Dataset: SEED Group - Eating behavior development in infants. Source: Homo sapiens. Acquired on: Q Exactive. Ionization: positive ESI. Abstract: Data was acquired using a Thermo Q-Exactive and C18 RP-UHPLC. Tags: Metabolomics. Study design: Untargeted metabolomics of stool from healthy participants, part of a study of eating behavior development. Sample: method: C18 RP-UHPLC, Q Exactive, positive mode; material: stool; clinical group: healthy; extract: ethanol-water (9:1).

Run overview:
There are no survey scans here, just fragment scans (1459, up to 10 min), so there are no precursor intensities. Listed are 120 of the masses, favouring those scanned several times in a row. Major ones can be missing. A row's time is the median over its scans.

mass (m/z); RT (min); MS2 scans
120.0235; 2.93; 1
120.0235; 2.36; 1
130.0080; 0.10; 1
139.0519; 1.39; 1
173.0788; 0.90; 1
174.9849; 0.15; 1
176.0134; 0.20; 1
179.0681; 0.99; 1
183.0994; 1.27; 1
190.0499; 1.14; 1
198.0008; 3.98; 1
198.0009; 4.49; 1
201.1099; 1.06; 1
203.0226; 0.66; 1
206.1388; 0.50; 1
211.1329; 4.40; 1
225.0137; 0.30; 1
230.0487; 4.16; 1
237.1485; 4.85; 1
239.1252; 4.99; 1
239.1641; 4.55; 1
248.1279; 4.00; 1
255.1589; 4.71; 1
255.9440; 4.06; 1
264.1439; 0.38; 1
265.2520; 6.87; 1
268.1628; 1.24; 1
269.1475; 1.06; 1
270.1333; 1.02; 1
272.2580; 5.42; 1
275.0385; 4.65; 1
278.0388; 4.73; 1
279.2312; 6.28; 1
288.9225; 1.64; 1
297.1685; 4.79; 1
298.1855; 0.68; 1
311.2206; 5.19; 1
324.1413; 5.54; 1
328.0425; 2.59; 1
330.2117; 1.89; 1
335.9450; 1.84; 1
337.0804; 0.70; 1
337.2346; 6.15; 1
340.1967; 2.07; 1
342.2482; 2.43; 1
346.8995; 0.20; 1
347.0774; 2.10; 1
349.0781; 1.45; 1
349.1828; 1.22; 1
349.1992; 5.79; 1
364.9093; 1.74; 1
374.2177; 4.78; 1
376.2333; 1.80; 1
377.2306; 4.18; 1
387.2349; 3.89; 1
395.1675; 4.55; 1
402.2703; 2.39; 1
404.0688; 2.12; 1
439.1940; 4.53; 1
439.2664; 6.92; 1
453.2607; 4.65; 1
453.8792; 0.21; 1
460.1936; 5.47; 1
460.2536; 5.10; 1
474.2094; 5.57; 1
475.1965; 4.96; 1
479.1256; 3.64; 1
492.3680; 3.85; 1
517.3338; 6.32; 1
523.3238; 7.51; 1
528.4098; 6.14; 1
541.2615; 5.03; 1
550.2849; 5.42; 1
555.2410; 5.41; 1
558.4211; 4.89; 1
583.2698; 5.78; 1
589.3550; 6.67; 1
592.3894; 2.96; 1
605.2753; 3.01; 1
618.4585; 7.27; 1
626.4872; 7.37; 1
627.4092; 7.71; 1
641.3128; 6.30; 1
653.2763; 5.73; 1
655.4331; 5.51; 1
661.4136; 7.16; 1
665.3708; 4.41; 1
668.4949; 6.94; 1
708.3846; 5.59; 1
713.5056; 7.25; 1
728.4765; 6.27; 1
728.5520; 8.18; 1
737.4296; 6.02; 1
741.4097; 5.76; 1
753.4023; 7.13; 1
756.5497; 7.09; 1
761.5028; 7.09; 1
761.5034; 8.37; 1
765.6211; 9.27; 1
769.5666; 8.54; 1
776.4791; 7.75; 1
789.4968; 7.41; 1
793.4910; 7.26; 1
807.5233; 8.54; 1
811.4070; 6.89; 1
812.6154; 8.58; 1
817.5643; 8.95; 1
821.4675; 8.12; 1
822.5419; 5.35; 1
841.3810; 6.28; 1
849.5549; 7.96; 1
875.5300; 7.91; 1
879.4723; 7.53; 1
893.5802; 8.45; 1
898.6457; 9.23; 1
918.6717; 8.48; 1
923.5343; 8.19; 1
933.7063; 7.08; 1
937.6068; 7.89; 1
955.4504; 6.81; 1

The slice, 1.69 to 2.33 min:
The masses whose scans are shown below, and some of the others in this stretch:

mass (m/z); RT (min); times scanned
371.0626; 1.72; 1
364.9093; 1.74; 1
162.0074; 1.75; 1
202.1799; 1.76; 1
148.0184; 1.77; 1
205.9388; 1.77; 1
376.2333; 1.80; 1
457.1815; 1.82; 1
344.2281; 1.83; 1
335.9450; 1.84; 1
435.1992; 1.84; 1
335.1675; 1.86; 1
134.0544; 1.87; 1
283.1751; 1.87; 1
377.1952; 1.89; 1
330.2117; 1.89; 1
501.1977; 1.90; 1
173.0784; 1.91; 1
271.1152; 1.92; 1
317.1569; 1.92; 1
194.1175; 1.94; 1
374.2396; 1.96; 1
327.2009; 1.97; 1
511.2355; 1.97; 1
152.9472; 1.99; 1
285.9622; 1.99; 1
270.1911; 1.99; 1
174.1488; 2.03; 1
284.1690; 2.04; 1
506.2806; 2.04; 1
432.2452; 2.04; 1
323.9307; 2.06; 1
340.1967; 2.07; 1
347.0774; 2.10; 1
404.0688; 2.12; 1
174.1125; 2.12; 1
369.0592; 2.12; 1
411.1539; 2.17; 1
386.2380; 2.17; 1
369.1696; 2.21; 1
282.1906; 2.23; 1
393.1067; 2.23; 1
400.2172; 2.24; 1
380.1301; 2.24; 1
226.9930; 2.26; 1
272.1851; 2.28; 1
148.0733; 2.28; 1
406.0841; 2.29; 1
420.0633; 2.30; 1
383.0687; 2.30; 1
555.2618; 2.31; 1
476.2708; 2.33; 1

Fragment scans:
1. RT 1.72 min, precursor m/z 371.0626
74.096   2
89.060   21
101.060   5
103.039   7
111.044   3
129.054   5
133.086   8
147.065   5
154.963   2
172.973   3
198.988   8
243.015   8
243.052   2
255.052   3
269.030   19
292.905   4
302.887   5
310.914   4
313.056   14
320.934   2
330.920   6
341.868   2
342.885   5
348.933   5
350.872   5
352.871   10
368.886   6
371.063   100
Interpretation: Small ions: 103.039 C4H7O3+, 89.060 C4H9O2+, 74.096 C4H12N+.

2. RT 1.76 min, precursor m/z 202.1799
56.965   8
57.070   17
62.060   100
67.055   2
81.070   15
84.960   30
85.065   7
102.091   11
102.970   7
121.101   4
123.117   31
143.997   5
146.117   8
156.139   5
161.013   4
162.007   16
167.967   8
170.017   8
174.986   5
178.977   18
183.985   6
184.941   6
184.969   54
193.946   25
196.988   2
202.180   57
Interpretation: C11H24NO2+; most likely C11H23NO2 as [M+H]+. No structure assigned. (p = 0.93).
Peak formulas, by exact mass:
  202.180 C11H24NO2+ (precursor)
  156.139 C9H18NO+
  146.117 C7H16NO2+
  123.117 C9H15+
  121.101 C9H13+
  102.091 C5H12NO+
  85.065 C5H9O+
  81.070 C6H9+
  62.060 C2H8NO+
  57.070 C4H9+
Chance of each structure for C11H23NO2 [M+H]+:
  N-(2-hydroxyethyl)nonanamide, CCCCCCCCC(=O)NCCO (38%)
  4-Hydroxy-1-(2-hydroxyethyl)-2,2,6,6-tetramethylpiperidine, CC1(C)CC(O)CC(C)(C)N1CCO (7%)
  N-(2-hydroxyethyl)-7-methyloctanamide, CC(C)CCCCCC(=O)NCCO (6%)
  not listed (49%)

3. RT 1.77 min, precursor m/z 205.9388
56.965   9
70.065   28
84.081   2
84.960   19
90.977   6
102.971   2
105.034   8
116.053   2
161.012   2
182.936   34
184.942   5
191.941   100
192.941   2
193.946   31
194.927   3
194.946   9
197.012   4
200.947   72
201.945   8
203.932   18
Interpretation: Likely inorganic or metal-containing ion. (p = 0.80)

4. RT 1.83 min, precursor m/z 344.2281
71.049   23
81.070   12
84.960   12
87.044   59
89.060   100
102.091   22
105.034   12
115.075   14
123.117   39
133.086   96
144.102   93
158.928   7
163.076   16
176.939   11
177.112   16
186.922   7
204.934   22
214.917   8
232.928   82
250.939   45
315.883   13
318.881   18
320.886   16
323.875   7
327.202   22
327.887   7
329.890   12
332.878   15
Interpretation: Composition C14H34NO8+; not identified further. (p = 0.99).
Peak formulas, by exact mass:
  327.202 C14H31O8+
  177.112 C8H17O4+
  163.076 C10H11O2+
  123.117 C9H15+
  115.075 C6H11O2+
  105.034 C7H5O+
  89.060 C4H9O2+
  87.044 C4H7O2+
  81.070 C6H9+
  71.049 C4H7O+

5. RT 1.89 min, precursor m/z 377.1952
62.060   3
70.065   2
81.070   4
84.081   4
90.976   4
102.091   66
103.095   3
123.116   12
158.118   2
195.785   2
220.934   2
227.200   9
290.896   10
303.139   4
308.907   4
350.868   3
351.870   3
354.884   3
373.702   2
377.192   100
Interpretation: Small ions: 123.116 C9H15+, 102.091 C5H12NO+, 84.081 C5H10N+, 81.070 C6H9+.

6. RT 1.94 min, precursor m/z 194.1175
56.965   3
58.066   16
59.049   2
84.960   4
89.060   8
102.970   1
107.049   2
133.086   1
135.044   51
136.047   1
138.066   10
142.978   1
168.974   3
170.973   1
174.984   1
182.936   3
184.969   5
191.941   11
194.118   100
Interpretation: Composition C11H16NO2+; not identified further. (p = 0.99).
Peak formulas, by exact mass:
  194.118 C11H16NO2+ (precursor)
  135.044 C8H7O2+
  107.049 C7H7O+
  59.049 C3H7O+
  58.066 C3H8N+
Chance of each structure for C11H16NO2 [M]+:
  (4-carboxyphenyl)methyl-trimethylazanium, C[N+](C)(C)Cc1ccc(C(=O)O)cc1 (28%)
  not listed (72%)

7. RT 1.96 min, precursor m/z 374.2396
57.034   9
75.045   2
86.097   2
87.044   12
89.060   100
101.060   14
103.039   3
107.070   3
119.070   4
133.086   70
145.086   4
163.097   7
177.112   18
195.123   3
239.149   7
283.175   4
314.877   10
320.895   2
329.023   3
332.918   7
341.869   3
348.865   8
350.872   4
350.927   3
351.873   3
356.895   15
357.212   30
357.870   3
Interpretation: C15H36NO9+; most likely C15H32O9 as [M+NH4]+. No structure assigned. (p = 0.94). Class: Glycerolipids.
Peak formulas, by exact mass:
  357.212 C15H33O9+
  239.149 C10H23O6+
  177.112 C8H17O4+
  163.097 C7H15O4+
  145.086 C7H13O3+
  101.060 C5H9O2+
  89.060 C4H9O2+
  87.044 C4H7O2+
  57.034 C3H5O+
Chance of each structure for C15H32O9 [M+NH4]+:
  1,3-bis[2-[2-(2-hydroxyethoxy)ethoxy]ethoxy]propan-2-ol, OCCOCCOCCOCC(O)COCCOCCOCCO (32%)
  OCCOCCOCC(COCCOCCO)OCCOCCO (7%)
  OCCOCCOCCOCCOCCOCCOCC(O)CO (4%)
  not listed (57%)

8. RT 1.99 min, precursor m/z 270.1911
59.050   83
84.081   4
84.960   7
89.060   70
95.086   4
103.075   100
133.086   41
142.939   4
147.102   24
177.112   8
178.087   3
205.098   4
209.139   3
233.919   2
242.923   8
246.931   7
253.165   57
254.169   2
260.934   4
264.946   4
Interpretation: 2,5,8,11,14-Pentaoxahexadecan-16-ol, COCCOCCOCCOCCOCCO; C11H24O6, [M+NH4]+. No standard was run. (p = 0.91). Class: Organooxygen compounds.
Peak formulas, by exact mass:
  253.165 C11H25O6+
  177.112 C8H17O4+
  147.102 C7H15O3+ from *CCOCCOCCOC
  103.075 C5H11O2+ from *CCOCCOC
  89.060 C4H9O2+
  59.050 C3H7O+
Chance of each structure for C11H24O6 [M+NH4]+:
  2,5,8,11,14-Pentaoxahexadecan-16-ol, COCCOCCOCCOCCOCCO (91%)
  not listed (9%)

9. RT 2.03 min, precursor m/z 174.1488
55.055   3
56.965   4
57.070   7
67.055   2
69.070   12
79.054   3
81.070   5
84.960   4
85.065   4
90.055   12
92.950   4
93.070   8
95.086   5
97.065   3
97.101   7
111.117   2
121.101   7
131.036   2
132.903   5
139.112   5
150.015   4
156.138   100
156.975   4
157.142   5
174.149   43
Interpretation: [M+H]+ of C9H19NO2; best candidate, uncertain: 9-aminononanoic acid, NCCCCCCCCC(=O)O. (p = 0.65).
Peak formulas, by exact mass:
  174.149 C9H20NO2+ (precursor)
  156.138 C9H18NO+
  139.112 C9H15O+
  121.101 C9H13+
  97.101 C7H13+
  95.086 C7H11+
  93.070 C7H9+
  90.055 C3H8NO2+
  85.065 C5H9O+
  81.070 C6H9+
  69.070 C5H9+
  57.070 C4H9+
Chance of each structure for C9H19NO2 [M+H]+:
  9-aminononanoic acid, NCCCCCCCCC(=O)O (65%)
  not listed (35%)

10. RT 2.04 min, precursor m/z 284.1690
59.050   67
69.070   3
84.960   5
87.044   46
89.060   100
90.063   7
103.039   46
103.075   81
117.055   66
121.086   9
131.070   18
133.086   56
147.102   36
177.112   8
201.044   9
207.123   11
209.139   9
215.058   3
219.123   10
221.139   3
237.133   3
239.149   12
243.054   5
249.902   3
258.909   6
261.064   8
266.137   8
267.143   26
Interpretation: C11H26NO7+; most likely C11H22O7 as [M+NH4]+. No structure assigned. (p = 0.97).
Peak formulas, by exact mass:
  267.143 C11H23O7+
  239.149 C10H23O6+
  219.123 C10H19O5+
  209.139 C9H21O5+
  207.123 C9H19O5+
  177.112 C8H17O4+
  147.102 C7H15O3+
  131.070 C6H11O3+
  121.086 C5H13O3+
  117.055 C5H9O3+
  103.075 C5H11O2+
  103.039 C4H7O3+
  89.060 C4H9O2+
  87.044 C4H7O2+
  59.050 C3H7O+

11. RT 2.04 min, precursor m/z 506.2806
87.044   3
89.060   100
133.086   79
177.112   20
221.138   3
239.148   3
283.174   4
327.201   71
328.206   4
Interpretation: C20H44NO13+; most likely C20H40O13 as [M+NH4]+. No structure assigned. (p = 0.96). Class: Organooxygen compounds.
Peak formulas, by exact mass:
  327.201 C14H31O8+
  283.174 C12H27O7+
  177.112 C8H17O4+
  89.060 C4H9O2+
Chance of each structure for C20H40O13 [M+NH4]+:
  OCCOCCOCCOCCOCCOCCOCCOC1OC(CO)C(O)C(O)C1O (in silico) (20%)
  not listed (80%)

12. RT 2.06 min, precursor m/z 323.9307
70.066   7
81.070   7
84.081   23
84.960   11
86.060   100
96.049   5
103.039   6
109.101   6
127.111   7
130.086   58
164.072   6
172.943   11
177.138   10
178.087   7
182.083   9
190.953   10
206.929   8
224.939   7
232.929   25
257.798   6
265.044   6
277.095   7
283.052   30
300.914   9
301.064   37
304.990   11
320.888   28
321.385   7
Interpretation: Likely inorganic or metal-containing ion. A better scan would help confirm this. (p = 0.78)

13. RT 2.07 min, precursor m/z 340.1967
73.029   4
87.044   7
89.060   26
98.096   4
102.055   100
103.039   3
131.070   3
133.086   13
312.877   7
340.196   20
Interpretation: Composition C14H30NO8+; not identified further. (p = 1.00).
Peak formulas, by exact mass:
  340.196 C14H30NO8+ (precursor)
  102.055 C4H8NO2+
  89.060 C4H9O2+
  87.044 C4H7O2+
  73.029 C3H5O2+

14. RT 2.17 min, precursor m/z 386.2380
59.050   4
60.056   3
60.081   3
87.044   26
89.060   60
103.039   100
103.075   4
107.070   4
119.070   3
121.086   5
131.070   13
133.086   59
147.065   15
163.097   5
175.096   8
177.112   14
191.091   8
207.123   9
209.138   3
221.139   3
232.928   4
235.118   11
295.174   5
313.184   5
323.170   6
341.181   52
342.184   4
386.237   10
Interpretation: C16H36NO9+; most likely C16H32O9 as [M+NH4]+. No structure assigned. (p = 0.97).
Peak formulas, by exact mass:
  386.237 C16H36NO9+ (precursor)
  341.181 C14H29O9+
  323.170 C14H27O8+
  313.184 C13H29O8+
  295.174 C13H27O7+
  207.123 C9H19O5+
  191.091 C8H15O5+
  177.112 C8H17O4+
  175.096 C8H15O4+
  163.097 C7H15O4+
  147.065 C6H11O4+
  131.070 C6H11O3+
  121.086 C5H13O3+
  103.039 C4H7O3+
  89.060 C4H9O2+
  87.044 C4H7O2+
Chance of each structure for C16H32O9 [M+NH4]+:
  CCOC(=O)COCCOCCOCCOCCOCCOCCO (14%)
  not listed (86%)

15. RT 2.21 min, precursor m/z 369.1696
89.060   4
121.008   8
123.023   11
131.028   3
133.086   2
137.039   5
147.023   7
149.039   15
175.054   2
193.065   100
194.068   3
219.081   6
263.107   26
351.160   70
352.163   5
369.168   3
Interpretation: Precursor ion composition C22H25O5+; no structure assigned.
Peak formulas, by exact mass:
  369.168 C22H25O5+ (precursor)
  351.160 C22H23O4+
  263.107 C18H15O2+
  219.081 C16H11O+
  193.065 C14H9O+

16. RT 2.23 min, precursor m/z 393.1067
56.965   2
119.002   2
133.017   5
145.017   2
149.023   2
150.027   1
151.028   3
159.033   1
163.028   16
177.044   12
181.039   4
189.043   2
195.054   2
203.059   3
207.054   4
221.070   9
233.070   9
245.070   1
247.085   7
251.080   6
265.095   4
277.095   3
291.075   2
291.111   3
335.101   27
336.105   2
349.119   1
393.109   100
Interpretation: Ranked ion formulas (unconfirmed): C13H21N4O8S+, score 0.18.

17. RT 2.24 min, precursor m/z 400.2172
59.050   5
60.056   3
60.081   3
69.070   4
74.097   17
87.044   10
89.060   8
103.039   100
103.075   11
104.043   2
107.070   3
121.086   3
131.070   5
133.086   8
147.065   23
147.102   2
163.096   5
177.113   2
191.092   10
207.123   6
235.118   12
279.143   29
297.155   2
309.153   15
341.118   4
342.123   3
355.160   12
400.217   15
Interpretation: C16H34NO10+; most likely C16H30O10 as [M+NH4]+. No structure assigned. (p = 0.91). Class: Carboxylic acids and derivatives.
Peak formulas, by exact mass:
  400.217 C16H34NO10+ (precursor)
  355.160 C14H27O10+
  309.153 C13H25O8+
  279.143 C12H23O7+
  235.118 C10H19O6+
  207.123 C9H19O5+
  191.092 C8H15O5+
  163.096 C7H15O4+
  147.065 C6H11O4+
  131.070 C6H11O3+
  103.075 C5H11O2+
  103.039 C4H7O3+
  89.060 C4H9O2+
  87.044 C4H7O2+
  59.050 C3H7O+
Chance of each structure for C16H30O10 [M+NH4]+:
  COC(=O)CCOCCOCCOCCOCCOCCOCC(=O)O (14%)
  CCOC(=O)COCCOCCOCCOCCOCCOCC(=O)O (in silico) (11%)
  not listed (75%)

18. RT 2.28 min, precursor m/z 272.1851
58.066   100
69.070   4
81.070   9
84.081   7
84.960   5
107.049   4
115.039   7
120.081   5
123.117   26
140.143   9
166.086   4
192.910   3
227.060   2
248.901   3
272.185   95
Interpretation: C14H26NO4+; most likely C14H25NO4 as [M+H]+. No structure assigned. (p = 0.95). Class: Fatty Acyls.
Peak formulas, by exact mass:
  272.185 C14H26NO4+ (precursor)
  140.143 C9H18N+
  123.117 C9H15+
  120.081 C8H10N+
  115.039 C5H7O3+
  107.049 C7H7O+
  84.081 C5H10N+
  81.070 C6H9+
  58.066 C3H8N+
Chance of each structure for C14H25NO4 [M+H]+:
  COC(=O)CCC(=O)OC1CC(C)(C)NC(C)(C)C1 (25%)
  CC1(C)CC(OC(=O)CCCC(=O)O)CC(C)(C)N1 (23%)
  CC(CC(=O)OC1CC(C)(C)NC(C)(C)C1)C(=O)O (4%)
  not listed (48%)

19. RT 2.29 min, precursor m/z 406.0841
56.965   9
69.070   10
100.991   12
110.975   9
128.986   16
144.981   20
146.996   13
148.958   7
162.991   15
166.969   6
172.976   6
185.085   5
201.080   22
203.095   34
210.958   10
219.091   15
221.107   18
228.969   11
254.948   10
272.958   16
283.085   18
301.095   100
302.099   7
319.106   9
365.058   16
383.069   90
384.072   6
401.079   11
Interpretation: Probably not a sample metabolite as such: calcium adduct ion, CaC14H24NO8S+. (p = 0.68)

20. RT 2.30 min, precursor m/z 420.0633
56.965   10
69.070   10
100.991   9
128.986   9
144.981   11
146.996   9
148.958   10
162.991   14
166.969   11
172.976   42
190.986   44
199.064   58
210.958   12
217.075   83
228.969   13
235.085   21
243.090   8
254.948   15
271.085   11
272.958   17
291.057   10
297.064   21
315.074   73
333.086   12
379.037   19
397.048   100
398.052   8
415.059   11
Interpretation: Likely metal adduct ion. (p = 0.61)

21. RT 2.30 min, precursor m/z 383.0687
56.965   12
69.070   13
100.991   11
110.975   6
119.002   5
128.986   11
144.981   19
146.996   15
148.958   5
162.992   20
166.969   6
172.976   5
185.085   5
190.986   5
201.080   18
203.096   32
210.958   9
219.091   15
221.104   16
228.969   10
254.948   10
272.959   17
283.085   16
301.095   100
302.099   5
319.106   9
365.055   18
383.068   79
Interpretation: Probably not a sample metabolite as such: calcium adduct ion, CaC12H23O9S+. (p = 0.62)

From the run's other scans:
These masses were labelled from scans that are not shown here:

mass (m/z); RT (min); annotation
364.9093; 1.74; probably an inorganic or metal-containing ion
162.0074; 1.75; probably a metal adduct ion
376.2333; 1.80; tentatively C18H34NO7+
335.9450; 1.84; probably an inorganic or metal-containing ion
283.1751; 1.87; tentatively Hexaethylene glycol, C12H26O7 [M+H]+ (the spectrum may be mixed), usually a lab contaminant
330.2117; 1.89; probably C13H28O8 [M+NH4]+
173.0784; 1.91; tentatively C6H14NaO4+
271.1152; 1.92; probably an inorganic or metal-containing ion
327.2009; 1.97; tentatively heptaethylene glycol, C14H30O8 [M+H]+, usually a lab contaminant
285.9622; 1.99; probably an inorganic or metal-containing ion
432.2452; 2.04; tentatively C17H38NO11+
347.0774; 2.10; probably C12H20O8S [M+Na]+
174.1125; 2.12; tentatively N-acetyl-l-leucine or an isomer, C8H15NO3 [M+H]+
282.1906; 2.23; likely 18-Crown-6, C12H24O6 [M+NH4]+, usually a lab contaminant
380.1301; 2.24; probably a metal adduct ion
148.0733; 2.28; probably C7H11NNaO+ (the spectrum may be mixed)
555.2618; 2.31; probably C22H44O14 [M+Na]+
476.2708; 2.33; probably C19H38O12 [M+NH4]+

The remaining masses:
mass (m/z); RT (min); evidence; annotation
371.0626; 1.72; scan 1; not assigned
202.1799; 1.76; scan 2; probably C11H23NO2 [M+H]+
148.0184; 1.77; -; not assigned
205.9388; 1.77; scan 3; probably an inorganic or metal-containing ion
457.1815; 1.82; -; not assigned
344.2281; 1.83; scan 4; C14H34NO8+
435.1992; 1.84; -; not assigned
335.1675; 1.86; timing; probably [M+Na]+ of the molecule that gives 330.2117 (C13H28O8)
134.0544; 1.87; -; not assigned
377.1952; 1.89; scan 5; not assigned
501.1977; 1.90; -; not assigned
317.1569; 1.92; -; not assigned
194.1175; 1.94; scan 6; C11H16NO2+
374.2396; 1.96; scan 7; probably C15H32O9 [M+NH4]+
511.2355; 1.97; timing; probably [M+Na]+ of the molecule that gives 506.2806 (C20H40O13)
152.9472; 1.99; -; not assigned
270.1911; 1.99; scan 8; 2,5,8,11,14-Pentaoxahexadecan-16-ol, C11H24O6 [M+NH4]+, usually a lab contaminant
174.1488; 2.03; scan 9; tentatively 9-aminononanoic acid, C9H19NO2 [M+H]+
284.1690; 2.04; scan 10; probably C11H22O7 [M+NH4]+
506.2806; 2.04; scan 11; probably C20H40O13 [M+NH4]+
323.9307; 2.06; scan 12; probably an inorganic or metal-containing ion
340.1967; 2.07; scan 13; C14H30NO8+
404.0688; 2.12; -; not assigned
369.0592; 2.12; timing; probably [M+2Na-H]+ of the molecule that gives 347.0774 (C12H20O8S)
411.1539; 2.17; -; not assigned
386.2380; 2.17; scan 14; probably C16H32O9 [M+NH4]+
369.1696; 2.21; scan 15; C22H25O5+
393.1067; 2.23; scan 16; not assigned
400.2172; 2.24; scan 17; probably C16H30O10 [M+NH4]+
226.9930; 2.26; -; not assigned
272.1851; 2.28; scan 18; probably C14H25NO4 [M+H]+
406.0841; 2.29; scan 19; probably a calcium adduct ion
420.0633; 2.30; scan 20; probably a metal adduct ion
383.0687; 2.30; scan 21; probably a calcium adduct ion

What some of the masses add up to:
- At 1.89 min, 2 masses probably come from one molecule, C13H28O8: 330.2117 [M+NH4]+ and 335.1675 [M+Na]+.
- At 2.04 min, 2 masses probably come from one molecule, C20H40O13: 506.2806 [M+NH4]+ and 511.2355 [M+Na]+.
- At 2.10 min, 2 masses probably come from one molecule, C12H20O8S: 347.0774 [M+Na]+ and 369.0592 [M+2Na-H]+.